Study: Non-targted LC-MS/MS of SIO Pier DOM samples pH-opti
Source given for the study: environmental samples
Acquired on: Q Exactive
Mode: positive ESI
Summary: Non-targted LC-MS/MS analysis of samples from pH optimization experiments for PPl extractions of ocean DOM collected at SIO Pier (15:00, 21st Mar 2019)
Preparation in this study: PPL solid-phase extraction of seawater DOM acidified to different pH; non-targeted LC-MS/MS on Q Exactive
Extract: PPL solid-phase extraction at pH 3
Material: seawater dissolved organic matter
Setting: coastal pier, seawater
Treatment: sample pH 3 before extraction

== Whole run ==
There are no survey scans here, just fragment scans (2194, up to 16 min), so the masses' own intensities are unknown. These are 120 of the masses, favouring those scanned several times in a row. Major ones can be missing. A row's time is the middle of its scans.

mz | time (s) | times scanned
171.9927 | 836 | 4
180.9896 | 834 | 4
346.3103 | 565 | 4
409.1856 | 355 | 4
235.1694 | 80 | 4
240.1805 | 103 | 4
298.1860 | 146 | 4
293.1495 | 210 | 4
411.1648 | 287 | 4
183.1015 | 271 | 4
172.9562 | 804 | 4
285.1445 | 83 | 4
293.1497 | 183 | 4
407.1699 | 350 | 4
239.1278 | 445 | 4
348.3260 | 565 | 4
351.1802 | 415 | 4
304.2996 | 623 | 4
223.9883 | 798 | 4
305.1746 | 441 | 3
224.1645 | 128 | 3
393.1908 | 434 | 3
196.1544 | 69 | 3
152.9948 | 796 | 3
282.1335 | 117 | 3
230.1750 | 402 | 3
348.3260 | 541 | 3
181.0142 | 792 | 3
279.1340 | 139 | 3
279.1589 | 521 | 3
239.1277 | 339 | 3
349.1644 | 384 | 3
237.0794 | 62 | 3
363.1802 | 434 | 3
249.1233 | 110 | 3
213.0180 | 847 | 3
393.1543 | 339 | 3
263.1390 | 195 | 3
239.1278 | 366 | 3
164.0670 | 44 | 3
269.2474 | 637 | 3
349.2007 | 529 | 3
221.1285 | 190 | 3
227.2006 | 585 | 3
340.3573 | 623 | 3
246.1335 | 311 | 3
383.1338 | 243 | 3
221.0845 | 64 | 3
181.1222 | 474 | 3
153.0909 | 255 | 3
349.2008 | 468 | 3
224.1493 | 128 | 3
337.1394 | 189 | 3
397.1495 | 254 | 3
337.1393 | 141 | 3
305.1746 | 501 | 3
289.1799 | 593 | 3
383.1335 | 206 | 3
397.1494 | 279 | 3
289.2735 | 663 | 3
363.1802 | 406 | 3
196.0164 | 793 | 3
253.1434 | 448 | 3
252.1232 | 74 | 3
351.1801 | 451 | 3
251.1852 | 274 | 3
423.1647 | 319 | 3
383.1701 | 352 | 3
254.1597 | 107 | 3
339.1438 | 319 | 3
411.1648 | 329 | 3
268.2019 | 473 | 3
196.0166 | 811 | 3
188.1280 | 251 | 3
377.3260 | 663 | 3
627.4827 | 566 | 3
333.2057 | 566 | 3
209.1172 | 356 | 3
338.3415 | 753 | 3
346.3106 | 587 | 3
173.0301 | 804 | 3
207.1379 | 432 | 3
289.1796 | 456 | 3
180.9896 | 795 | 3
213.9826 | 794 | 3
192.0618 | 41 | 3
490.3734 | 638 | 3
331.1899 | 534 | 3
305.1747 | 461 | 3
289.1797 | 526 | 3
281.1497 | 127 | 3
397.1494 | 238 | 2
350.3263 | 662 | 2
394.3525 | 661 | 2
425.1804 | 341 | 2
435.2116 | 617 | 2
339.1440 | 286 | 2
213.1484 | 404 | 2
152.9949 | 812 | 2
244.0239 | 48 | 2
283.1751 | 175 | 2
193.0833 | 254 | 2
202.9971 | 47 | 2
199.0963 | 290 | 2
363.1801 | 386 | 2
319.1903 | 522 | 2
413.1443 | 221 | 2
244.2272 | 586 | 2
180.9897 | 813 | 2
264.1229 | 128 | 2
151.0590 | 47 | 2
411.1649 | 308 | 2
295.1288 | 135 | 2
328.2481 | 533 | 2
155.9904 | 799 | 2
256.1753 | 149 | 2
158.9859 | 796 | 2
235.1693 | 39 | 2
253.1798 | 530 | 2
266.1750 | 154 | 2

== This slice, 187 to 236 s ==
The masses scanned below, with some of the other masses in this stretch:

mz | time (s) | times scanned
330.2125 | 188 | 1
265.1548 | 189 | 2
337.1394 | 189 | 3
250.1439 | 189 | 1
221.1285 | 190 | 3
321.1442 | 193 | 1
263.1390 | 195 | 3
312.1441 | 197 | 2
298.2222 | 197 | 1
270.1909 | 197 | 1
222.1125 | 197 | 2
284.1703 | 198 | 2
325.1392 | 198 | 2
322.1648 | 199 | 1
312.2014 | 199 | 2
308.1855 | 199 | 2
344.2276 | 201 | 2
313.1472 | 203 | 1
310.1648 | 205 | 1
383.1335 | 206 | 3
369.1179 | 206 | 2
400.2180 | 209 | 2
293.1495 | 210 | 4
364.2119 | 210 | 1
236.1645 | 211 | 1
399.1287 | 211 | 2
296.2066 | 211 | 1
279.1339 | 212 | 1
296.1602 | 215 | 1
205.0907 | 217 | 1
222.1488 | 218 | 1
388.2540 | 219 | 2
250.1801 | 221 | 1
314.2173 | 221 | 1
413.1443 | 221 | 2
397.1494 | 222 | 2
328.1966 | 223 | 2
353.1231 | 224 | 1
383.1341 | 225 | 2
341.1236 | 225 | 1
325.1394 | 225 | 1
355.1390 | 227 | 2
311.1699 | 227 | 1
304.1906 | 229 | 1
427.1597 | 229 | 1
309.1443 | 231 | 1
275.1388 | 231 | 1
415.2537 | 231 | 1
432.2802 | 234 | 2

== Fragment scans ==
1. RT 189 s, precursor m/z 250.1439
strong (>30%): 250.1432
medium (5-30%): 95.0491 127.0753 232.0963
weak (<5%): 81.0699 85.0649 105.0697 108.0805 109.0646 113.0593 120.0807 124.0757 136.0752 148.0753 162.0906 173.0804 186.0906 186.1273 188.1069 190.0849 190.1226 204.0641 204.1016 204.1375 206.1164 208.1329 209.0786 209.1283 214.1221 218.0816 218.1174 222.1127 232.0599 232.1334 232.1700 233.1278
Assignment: Ion formula C14H20NO3+; adduct and structure open.
Peaks: 250.1432 C14H20NO3+ (precursor); 232.1334 C14H18NO2+ (H2O lost); 222.1127 C12H16NO3+ (C2H4 lost); 218.1174 C13H16NO2+ (CH4O lost); 214.1221 C14H16NO+ (2 H2O lost); 208.1329 C12H18NO2+ (C2H2O lost); 206.1164 C12H16NO2+ (C2H4O lost); 204.1375 C13H18NO+ (CH2O2 lost); 204.1016 C12H14NO2+ (C2H6O lost); 190.1226 C12H16NO+ (C2H4O2 lost); 188.1069 C12H14NO+ (C2H6O2 lost); 186.1273 C13H16N+ (CH2O2 + H2O lost); 186.0906 C12H12NO+; 162.0906 C10H12NO+ (C4H8O2 lost); 148.0753 C9H10NO+ (C5H10O2 lost); 136.0752 C8H10NO+ (C6H10O2 lost); 127.0753 C7H11O2+ (C7H9NO lost); 124.0757 C7H10NO+ (C7H10O2 lost); 120.0807 C8H10N+ (C6H10O3 lost); 113.0593 C6H9O2+ (C8H11NO lost); 109.0646 C7H9O+ (C7H11NO2 lost); 108.0805 C7H10N+ (C7H10O3 lost); 105.0697 C8H9+ (C6H11NO3 lost); 95.0491 C6H7O+ (C8H13NO2 lost); 85.0649 C5H9O+ (C9H11NO2 lost); 81.0699 C6H9+ (C8H11NO3 lost)

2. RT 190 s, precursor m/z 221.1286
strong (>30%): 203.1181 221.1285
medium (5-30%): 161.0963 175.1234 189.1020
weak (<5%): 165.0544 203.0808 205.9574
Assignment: Likely formula C12H16N2O2 ([M+H]+, ion C12H17N2O2+).
Peaks: 221.1285 C12H17N2O2+ (precursor); 203.1181 C12H15N2O+ (H2O lost); 189.1020 C11H13N2O+ (CH4O lost); 175.1234 C11H15N2+ (CH2O2 lost); 161.0963 C11H13O+ (CH4N2O lost)

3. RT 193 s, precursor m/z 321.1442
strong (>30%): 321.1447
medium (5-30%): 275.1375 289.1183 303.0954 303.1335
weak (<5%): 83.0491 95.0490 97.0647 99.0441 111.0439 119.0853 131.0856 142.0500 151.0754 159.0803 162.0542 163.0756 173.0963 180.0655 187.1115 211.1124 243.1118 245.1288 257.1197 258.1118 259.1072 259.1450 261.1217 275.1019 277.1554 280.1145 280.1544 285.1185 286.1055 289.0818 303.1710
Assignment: Likely formula C16H20N2O5 ([M+H]+, ion C16H21N2O5+).
Peaks: 321.1447 C16H21N2O5+ (precursor); 303.1335 C16H19N2O4+ (H2O lost); 289.1183 C15H17N2O4+ (CH4O lost); 277.1554 C15H21N2O3+ (CO2 lost); 275.1019 C14H15N2O4+ (C2H6O lost); 259.1072 C14H15N2O3+ (C2H6O2 lost); 258.1118 C15H16NO3+ (CH5NO2 lost); 245.1288 C14H17N2O2+ (C2H4O3 lost); 243.1118 C14H15N2O2+ (C2H6O3 lost); 211.1124 C15H15O+ (CH6N2O4 lost); 187.1115 C13H15O+ (C3H6N2O4 lost); 180.0655 C9H10NO3+ (C7H11NO2 lost); 173.0963 C12H13O+ (C4H8N2O4 lost); 163.0756 C10H11O2+ (C6H10N2O3 lost); 162.0542 C9H8NO2+ (C7H13NO3 lost); 159.0803 C11H11O+ (C5H10N2O4 lost); 151.0754 C9H11O2+ (C7H10N2O3 lost); 142.0500 C6H8NO3+ (C10H13NO2 lost); 131.0856 C10H11+ (C6H10N2O5 lost); 119.0853 C9H11+; 111.0439 C6H7O2+; 99.0441 C5H7O2+; 97.0647 C6H9O+; 95.0490 C6H7O+; 83.0491 C5H7O+

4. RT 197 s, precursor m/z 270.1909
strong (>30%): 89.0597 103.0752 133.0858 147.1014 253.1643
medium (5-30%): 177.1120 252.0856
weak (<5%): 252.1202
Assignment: [M+NH4]+ of C11H24O6: 2,5,8,11,14-Pentaoxahexadecan-16-ol, COCCOCCOCCOCCOCCO.
Chance of each structure for C11H24O6 [M+NH4]+: 2,5,8,11,14-Pentaoxahexadecan-16-ol, COCCOCCOCCOCCOCCO 0.95; not listed 0.05
Peaks: 253.1643 C11H25O6+ (NH3 lost); 177.1120 C8H17O4+; 147.1014 C7H15O3+ from *CCOCCOCCOC; 133.0858 C6H13O3+; 103.0752 C5H11O2+ from *CCOCCOC; 89.0597 C4H9O2+

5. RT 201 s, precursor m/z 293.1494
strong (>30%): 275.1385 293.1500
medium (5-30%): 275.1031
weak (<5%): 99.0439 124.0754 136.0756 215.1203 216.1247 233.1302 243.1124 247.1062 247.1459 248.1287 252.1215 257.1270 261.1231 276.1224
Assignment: Ion formula C15H21N2O4+; adduct and structure open.
Peaks: 293.1500 C15H21N2O4+ (precursor); 276.1224 C15H18NO4+ (NH3 lost); 275.1385 C15H19N2O3+ (H2O lost); 261.1231 C14H17N2O3+ (CH4O lost); 248.1287 C14H18NO3+ (CH3NO lost); 243.1124 C14H15N2O2+; 136.0756 C8H10NO+ (C7H11NO3 lost); 124.0754 C7H10NO+ (C8H11NO3 lost); 99.0439 C5H7O2+ (C10H14N2O2 lost)

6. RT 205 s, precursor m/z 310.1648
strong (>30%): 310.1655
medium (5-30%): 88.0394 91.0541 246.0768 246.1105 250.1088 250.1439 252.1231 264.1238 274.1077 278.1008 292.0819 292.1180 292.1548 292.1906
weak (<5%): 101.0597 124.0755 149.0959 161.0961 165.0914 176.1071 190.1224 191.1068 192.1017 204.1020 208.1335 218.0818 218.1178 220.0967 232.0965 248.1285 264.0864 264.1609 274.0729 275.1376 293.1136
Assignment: Ion formula C16H24NO5+; adduct and structure open.
Peaks: 310.1655 C16H24NO5+ (precursor); 292.1548 C16H22NO4+ (H2O lost); 264.1238 C14H18NO4+ (C2H6O lost); 252.1231 C13H18NO4+ (C3H6O lost); 250.1439 C14H20NO3+ (C2H4O2 lost); 248.1285 C14H18NO3+ (C2H6O2 lost); 232.0965 C13H14NO3+; 220.0967 C12H14NO3+ (C4H10O2 lost); 218.1178 C13H16NO2+ (C3H8O3 lost); 208.1335 C12H18NO2+ (C4H6O3 lost); 204.1020 C12H14NO2+ (C4H10O3 lost); 192.1017 C11H14NO2+ (C5H10O3 lost); 191.1068 C12H15O2+ (C4H9NO3 lost); 190.1224 C12H16NO+ (C4H8O4 lost); 176.1071 C11H14NO+ (C5H10O4 lost); 165.0914 C10H13O2+ (C6H11NO3 lost); 161.0961 C11H13O+ (C5H11NO4 lost); 149.0959 C10H13O+ (C6H11NO4 lost); 124.0755 C7H10NO+ (C9H14O4 lost); 101.0597 C5H9O2+; 91.0541 C7H7+; 88.0394 C3H6NO2+

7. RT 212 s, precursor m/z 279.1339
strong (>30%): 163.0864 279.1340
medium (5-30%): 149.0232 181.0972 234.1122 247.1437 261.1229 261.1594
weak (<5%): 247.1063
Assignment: Best ion formula, uncertain: C14H19N2O4+.
Peaks: 279.1340 C14H19N2O4+ (precursor); 261.1229 C14H17N2O3+ (H2O lost); 234.1122 C13H16NO3+ (CH3NO lost); 181.0972 C9H13N2O2+ (C5H6O2 lost); 163.0864 C9H11N2O+ (C5H8O3 lost); 149.0232 C8H5O3+ (C6H14N2O lost)

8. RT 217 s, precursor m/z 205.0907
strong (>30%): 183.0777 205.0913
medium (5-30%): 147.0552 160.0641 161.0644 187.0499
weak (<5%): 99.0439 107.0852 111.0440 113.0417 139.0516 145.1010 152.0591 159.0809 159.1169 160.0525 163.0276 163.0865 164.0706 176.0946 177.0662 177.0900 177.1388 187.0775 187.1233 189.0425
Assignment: By mass alone: 159.1169 C12H15+, 145.1010 C11H13+.

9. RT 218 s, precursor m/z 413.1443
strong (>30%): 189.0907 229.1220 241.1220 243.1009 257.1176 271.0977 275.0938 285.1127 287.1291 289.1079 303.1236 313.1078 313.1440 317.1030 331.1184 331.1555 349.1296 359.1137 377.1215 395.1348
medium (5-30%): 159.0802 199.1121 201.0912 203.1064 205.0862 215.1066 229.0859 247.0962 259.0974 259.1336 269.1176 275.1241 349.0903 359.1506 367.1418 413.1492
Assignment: Likely formula C19H24O10 ([M+H]+, ion C19H25O10+).

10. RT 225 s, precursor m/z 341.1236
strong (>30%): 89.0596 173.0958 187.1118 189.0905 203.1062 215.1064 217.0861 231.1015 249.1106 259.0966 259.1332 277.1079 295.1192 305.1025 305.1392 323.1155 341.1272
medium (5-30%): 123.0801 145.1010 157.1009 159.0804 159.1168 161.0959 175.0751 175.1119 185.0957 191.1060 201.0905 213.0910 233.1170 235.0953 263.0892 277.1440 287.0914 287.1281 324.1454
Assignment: Likely formula C16H20O8 ([M+H]+, ion C16H21O8+).
Peaks: 305.1025 C16H17O6+ (2 H2O lost); 287.0914 C16H15O5+ (3 H2O lost); 259.0966 C15H15O4+; 233.1170 C14H17O3+ (C2H4O5 lost); 231.1015 C14H15O3+ (C2H6O5 lost); 217.0861 C13H13O3+ (C3H8O5 lost); 215.1064 C14H15O2+ (C2H6O6 lost); 213.0910 C14H13O2+; 203.1062 C13H15O2+ (C3H6O6 lost); 201.0905 C13H13O2+ (C3H8O6 lost); 191.1060 C12H15O2+ (C4H6O6 lost); 189.0905 C12H13O2+ (C4H8O6 lost); 187.1118 C13H15O+ (C3H6O7 lost); 185.0957 C13H13O+ (C3H8O7 lost); 175.1119 C12H15O+ (C4H6O7 lost); 175.0751 C11H11O2+ (C5H10O6 lost); 173.0958 C12H13O+ (C4H8O7 lost); 161.0959 C11H13O+ (C5H8O7 lost); 159.1168 C12H15+ (C4H6O8 lost); 159.0804 C11H11O+ (C5H10O7 lost); 157.1009 C12H13+ (C4H8O8 lost); 145.1010 C11H13+ (C5H8O8 lost); 123.0801 C8H11O+; 89.0596 C4H9O2+

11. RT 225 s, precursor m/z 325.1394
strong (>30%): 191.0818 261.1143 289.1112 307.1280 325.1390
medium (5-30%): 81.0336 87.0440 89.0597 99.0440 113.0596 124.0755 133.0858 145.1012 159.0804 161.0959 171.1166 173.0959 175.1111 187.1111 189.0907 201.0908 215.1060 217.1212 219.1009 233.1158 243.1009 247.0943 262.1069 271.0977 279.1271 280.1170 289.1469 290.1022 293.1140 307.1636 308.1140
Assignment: [M+H]+ of C15H20N2O6; probably Quinoxalinedione + 2Methyl +, Cc1cc2[nH]c(=O)c(=O)n(CC(O)C(O)C(O)CO)c2cc1C or a near isomer.
Chance of each structure for C15H20N2O6 [M+H]+: Quinoxalinedione + 2Methyl +, Cc1cc2[nH]c(=O)c(=O)n(CC(O)C(O)C(O)CO)c2cc1C 0.26; not listed 0.74
Peaks: 325.1390 C15H21N2O6+ (precursor); 307.1280 C15H19N2O5+ (H2O lost); 290.1022 C15H16NO5+ (H2O + NH3 lost); 280.1170 C14H18NO5+ (CH3NO lost); 262.1069 C14H16NO4+ (CH5NO2 lost); 219.1009 C13H15O3+ (C2H6N2O3 lost); 217.1212 C14H17O2+ (CH4N2O4 lost); 215.1060 C14H15O2+ (CH6N2O4 lost); 201.0908 C13H13O2+ (C2H8N2O4 lost); 191.0818 C10H11N2O2+ (C5H10O4 lost); 189.0907 C12H13O2+ (C3H8N2O4 lost); 187.1111 C13H15O+ (C2H6N2O5 lost); 175.1111 C12H15O+ (C3H6N2O5 lost); 173.0959 C12H13O+ (C3H8N2O5 lost); 171.1166 C13H15+ (C2H6N2O6 lost); 161.0959 C11H13O+ (C4H8N2O5 lost); 159.0804 C11H11O+ (C4H10N2O5 lost); 145.1012 C11H13+ (C4H8N2O6 lost); 133.0858 C6H13O3+ (C9H8N2O3 lost); 124.0755 C7H10NO+; 113.0596 C6H9O2+; 99.0440 C5H7O2+; 89.0597 C4H9O2+; 87.0440 C4H7O2+; 81.0336 C5H5O+

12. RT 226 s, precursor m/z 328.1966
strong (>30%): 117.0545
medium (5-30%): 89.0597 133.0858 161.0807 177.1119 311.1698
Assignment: [M+NH4]+ of C13H26O8, probably COC(=O)COCCOCCOCCOCCOCCO.
Chance of each structure for C13H26O8 [M+NH4]+: COC(=O)COCCOCCOCCOCCOCCO 0.73; not listed 0.27
Peaks: 311.1698 C13H27O8+ (NH3 lost); 177.1119 C8H17O4+ from *CCOCCOCCOCCO; 161.0807 C7H13O4+; 133.0858 C6H13O3+ from *CCOCCOCCO; 117.0545 C5H9O3+; 89.0597 C4H9O2+ from *CCOCCO

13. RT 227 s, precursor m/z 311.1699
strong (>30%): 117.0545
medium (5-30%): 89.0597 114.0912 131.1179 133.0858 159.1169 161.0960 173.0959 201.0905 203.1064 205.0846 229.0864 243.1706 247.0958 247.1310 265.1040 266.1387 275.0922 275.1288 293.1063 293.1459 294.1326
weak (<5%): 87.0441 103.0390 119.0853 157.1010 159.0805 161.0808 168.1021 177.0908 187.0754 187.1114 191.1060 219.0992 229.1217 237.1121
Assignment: Elutes with scan 12, and the two masses fit one molecule, C13H26O8, as [M+NH4]+ there and [M+H]+ here. [M+H]+ of C13H26O8; a weak lead is COC(=O)COCCOCCOCCOCCOCCO or something close to it.
Chance of each structure for C13H26O8 [M+H]+: COC(=O)COCCOCCOCCOCCOCCO 0.21; not listed 0.79
Peaks: 191.1060 C12H15O2+; 177.0908 C11H13O2+; 161.0960 C11H13O+; 161.0808 C7H13O4+ (C6H14O4 lost); 159.1169 C12H15+; 159.0805 C11H11O+; 157.1010 C12H13+; 133.0858 C6H13O3+ (C7H14O5 lost); 119.0853 C9H11+; 117.0545 C5H9O3+ (C8H18O5 lost); 103.0390 C4H7O3+; 89.0597 C4H9O2+; 87.0441 C4H7O2+

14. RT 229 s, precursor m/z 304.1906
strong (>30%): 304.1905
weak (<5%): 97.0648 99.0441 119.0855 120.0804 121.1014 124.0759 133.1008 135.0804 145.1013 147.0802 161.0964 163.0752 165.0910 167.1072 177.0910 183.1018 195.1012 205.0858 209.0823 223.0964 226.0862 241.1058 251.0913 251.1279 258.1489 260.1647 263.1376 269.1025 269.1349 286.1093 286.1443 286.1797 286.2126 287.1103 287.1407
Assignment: Best ion formula, uncertain: C18H26NO3+. This spectrum alone may not be enough to confirm it.
Peaks: 304.1905 C18H26NO3+ (precursor); 286.1797 C18H24NO2+ (H2O lost); 260.1647 C16H22NO2+ (C2H4O lost); 258.1489 C16H20NO2+ (C2H6O lost); 205.0858 C12H13O3+ (C6H13N lost); 195.1012 C11H15O3+ (C7H11N lost); 183.1018 C10H15O3+ (C8H11N lost); 177.0910 C11H13O2+ (C7H13NO lost); 167.1072 C10H15O2+ (C8H11NO lost); 165.0910 C10H13O2+ (C8H13NO lost); 163.0752 C10H11O2+ (C8H15NO lost); 161.0964 C11H13O+ (C7H13NO2 lost); 147.0802 C10H11O+ (C8H15NO2 lost); 145.1013 C11H13+ (C7H13NO3 lost); 135.0804 C9H11O+ (C9H15NO2 lost); 133.1008 C10H13+ (C8H13NO3 lost); 124.0759 C7H10NO+ (C11H16O2 lost); 121.1014 C9H13+ (C9H13NO3 lost); 120.0804 C8H10N+ (C10H16O3 lost); 119.0855 C9H11+ (C9H15NO3 lost); 99.0441 C5H7O2+; 97.0648 C6H9O+

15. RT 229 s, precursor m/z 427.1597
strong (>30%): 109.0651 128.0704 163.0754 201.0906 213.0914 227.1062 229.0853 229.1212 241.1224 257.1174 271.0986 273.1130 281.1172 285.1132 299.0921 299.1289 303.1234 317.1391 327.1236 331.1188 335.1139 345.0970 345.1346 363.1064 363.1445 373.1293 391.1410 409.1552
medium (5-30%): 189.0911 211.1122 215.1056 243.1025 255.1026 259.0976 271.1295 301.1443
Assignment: Likely formula C20H26O10 ([M+H]+, ion C20H27O10+).

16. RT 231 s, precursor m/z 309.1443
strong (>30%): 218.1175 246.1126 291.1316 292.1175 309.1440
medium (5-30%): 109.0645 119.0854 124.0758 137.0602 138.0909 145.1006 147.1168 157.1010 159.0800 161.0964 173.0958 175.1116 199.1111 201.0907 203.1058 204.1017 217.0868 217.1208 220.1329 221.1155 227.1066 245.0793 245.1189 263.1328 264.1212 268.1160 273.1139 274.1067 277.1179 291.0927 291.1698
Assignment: Ion formula C15H21N2O5+; adduct and structure open.
Peaks: 309.1440 C15H21N2O5+ (precursor); 292.1175 C15H18NO5+ (NH3 lost); 277.1179 C14H17N2O4+ (CH4O lost); 274.1067 C15H16NO4+ (H2O + NH3 lost); 246.1126 C14H16NO3+ (CH5NO2 lost); 220.1329 C13H18NO2+ (C2H3NO3 lost); 218.1175 C13H16NO2+ (C2H5NO3 lost); 204.1017 C12H14NO2+ (C3H7NO3 lost); 203.1058 C13H15O2+ (C2H6N2O3 lost); 201.0907 C13H13O2+ (C2H8N2O3 lost); 199.1111 C14H15O+ (CH6N2O4 lost); 175.1116 C12H15O+ (C3H6N2O4 lost); 173.0958 C12H13O+ (C3H8N2O4 lost); 161.0964 C11H13O+ (C4H8N2O4 lost); 159.0800 C11H11O+ (C4H10N2O4 lost); 157.1010 C12H13+ (C3H8N2O5 lost); 147.1168 C11H15+ (C4H6N2O5 lost); 145.1006 C11H13+ (C4H8N2O5 lost); 138.0909 C8H12NO+ (C7H9NO4 lost); 137.0602 C8H9O2+ (C7H12N2O3 lost); 124.0758 C7H10NO+ (C8H11NO4 lost); 119.0854 C9H11+ (C6H10N2O5 lost); 109.0645 C7H9O+

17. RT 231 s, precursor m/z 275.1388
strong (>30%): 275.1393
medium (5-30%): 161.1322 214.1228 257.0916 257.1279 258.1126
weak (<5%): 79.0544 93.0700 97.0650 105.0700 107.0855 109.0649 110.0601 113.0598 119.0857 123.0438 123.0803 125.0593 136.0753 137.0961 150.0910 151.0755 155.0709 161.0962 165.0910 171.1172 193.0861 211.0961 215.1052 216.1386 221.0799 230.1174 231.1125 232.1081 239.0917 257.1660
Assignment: Best ion formula, uncertain: C15H19N2O3+. Another ion of the same compound would help confirm this.
Peaks: 275.1393 C15H19N2O3+ (precursor); 258.1126 C15H16NO3+ (NH3 lost); 257.1279 C15H17N2O2+ (H2O lost); 231.1125 C13H15N2O2+ (C2H4O lost); 230.1174 C14H16NO2+ (CH3NO lost); 216.1386 C14H18NO+ (CHNO2 lost); 214.1228 C14H16NO+ (CH3NO2 lost); 193.0861 C11H13O3+ (C4H6N2 lost); 171.1172 C13H15+ (C2H4N2O3 lost); 165.0910 C10H13O2+ (C5H6N2O lost); 161.1322 C12H17+ (C3H2N2O3 lost); 161.0962 C11H13O+ (C4H6N2O2 lost); 155.0709 C8H11O3+ (C7H8N2 lost); 151.0755 C9H11O2+ (C6H8N2O lost); 150.0910 C9H12NO+ (C6H7NO2 lost); 137.0961 C9H13O+ (C6H6N2O2 lost); 136.0753 C8H10NO+ (C7H9NO2 lost); 125.0593 C7H9O2+ (C8H10N2O lost); 123.0803 C8H11O+ (C7H8N2O2 lost); 123.0438 C7H7O2+ (C8H12N2O lost); 119.0857 C9H11+ (C6H8N2O3 lost); 113.0598 C6H9O2+ (C9H10N2O lost); 110.0601 C6H8NO+ (C9H11NO2 lost); 109.0649 C7H9O+ (C8H10N2O2 lost); 107.0855 C8H11+ (C7H8N2O3 lost); 105.0700 C8H9+ (C7H10N2O3 lost); 97.0650 C6H9O+ (C9H10N2O2 lost); 93.0700 C7H9+ (C8H10N2O3 lost); 79.0544 C6H7+ (C9H12N2O3 lost)

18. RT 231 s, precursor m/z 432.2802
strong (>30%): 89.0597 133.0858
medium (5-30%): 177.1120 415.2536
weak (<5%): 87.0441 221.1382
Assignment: [M+NH4]+ of C18H38O10, probably Nonaethylene glycol, OCCOCCOCCOCCOCCOCCOCCOCCOCCO.
Chance of each structure for C18H38O10 [M+NH4]+: Nonaethylene glycol, OCCOCCOCCOCCOCCOCCOCCOCCOCCO 0.88; not listed 0.12
Peaks: 415.2536 C18H39O10+ (NH3 lost); 221.1382 C10H21O5+ from *CCOCCOCCOCCOCCO; 177.1120 C8H17O4+ from *CCOCCOCCOCCO; 133.0858 C6H13O3+ from *CCOCCOCCO; 89.0597 C4H9O2+ from *CCOCCO; 87.0441 C4H7O2+

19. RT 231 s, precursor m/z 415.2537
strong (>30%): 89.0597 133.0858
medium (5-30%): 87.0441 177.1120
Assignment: Appears at about the same time as scan 18, and together they fit one molecule, C18H38O10, as [M+NH4]+ there and [M+H]+ here. Formula C18H38O10, ion [M+H]+. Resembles Nonaethylene glycol (OCCOCCOCCOCCOCCOCCOCCOCCOCCO) but not peak for peak; possibly an isomer.
Peaks: 177.1120 C8H17O4+; 133.0858 C6H13O3+; 89.0597 C4H9O2+; 87.0441 C4H7O2+

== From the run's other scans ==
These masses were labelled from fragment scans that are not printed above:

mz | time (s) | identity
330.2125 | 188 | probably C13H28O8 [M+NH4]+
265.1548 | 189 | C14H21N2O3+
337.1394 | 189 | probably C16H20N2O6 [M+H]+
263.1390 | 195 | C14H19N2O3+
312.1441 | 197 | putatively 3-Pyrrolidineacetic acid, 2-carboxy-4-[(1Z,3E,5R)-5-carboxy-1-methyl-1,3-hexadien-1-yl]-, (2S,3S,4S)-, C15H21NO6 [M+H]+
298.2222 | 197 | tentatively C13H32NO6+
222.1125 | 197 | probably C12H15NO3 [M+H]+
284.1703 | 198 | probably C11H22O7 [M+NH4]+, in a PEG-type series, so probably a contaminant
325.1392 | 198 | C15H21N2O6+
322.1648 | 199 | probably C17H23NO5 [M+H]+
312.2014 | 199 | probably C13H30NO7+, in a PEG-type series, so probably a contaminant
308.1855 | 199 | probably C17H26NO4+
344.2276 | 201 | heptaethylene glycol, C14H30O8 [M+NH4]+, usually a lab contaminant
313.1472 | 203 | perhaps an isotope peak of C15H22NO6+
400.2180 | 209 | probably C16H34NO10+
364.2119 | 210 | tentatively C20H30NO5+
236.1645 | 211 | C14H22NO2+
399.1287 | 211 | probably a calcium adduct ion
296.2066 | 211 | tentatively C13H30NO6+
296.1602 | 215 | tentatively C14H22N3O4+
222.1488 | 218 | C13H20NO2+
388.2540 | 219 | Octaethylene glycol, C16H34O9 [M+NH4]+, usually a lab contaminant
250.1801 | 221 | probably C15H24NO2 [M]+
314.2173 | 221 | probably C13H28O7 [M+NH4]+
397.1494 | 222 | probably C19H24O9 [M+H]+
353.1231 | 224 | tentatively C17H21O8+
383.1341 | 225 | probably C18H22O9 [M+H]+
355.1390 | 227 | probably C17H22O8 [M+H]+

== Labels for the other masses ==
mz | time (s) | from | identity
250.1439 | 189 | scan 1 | C14H20NO3+
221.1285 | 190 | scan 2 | probably C12H16N2O2 [M+H]+
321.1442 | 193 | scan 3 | probably C16H20N2O5 [M+H]+
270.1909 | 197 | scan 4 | 2,5,8,11,14-Pentaoxahexadecan-16-ol, C11H24O6 [M+NH4]+, usually a lab contaminant
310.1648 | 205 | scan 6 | C16H24NO5+
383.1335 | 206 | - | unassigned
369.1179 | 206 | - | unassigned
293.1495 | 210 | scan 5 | C15H21N2O4+
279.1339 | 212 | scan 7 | tentatively C14H19N2O4+
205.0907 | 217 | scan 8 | unassigned
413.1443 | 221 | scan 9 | probably C19H24O10 [M+H]+
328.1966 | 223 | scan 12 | likely COC(=O)COCCOCCOCCOCCOCCO, C13H26O8 [M+NH4]+, usually a lab contaminant
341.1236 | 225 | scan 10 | probably C16H20O8 [M+H]+
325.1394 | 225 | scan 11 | likely Quinoxalinedione + 2Methyl + or an isomer, C15H20N2O6 [M+H]+
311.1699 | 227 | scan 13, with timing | probably [M+H]+ of the molecule that gives 328.1966 (likely COC(=O)COCCOCCOCCOCCOCCO), usually a lab contaminant
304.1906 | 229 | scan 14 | tentatively C18H26NO3+
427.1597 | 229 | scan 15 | probably C20H26O10 [M+H]+
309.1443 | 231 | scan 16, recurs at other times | C15H21N2O5+ (perhaps background, or a peak's tail)
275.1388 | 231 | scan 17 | tentatively C15H19N2O3+
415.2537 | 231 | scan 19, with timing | probably [M+H]+ of the molecule that gives 432.2802 (likely Nonaethylene glycol), usually a lab contaminant
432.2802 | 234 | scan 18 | likely Nonaethylene glycol, C18H38O10 [M+NH4]+, usually a lab contaminant

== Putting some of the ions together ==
- At 223 s, 2 masses probably come from one molecule, likely COC(=O)COCCOCCOCCOCCOCCO (C13H26O8), usually a lab contaminant: 328.1966 [M+NH4]+ and 311.1699 [M+H]+.
- At 234 s, 2 masses probably come from one molecule, likely Nonaethylene glycol (C18H38O10), usually a lab contaminant: 432.2802 [M+NH4]+ and 415.2537 [M+H]+.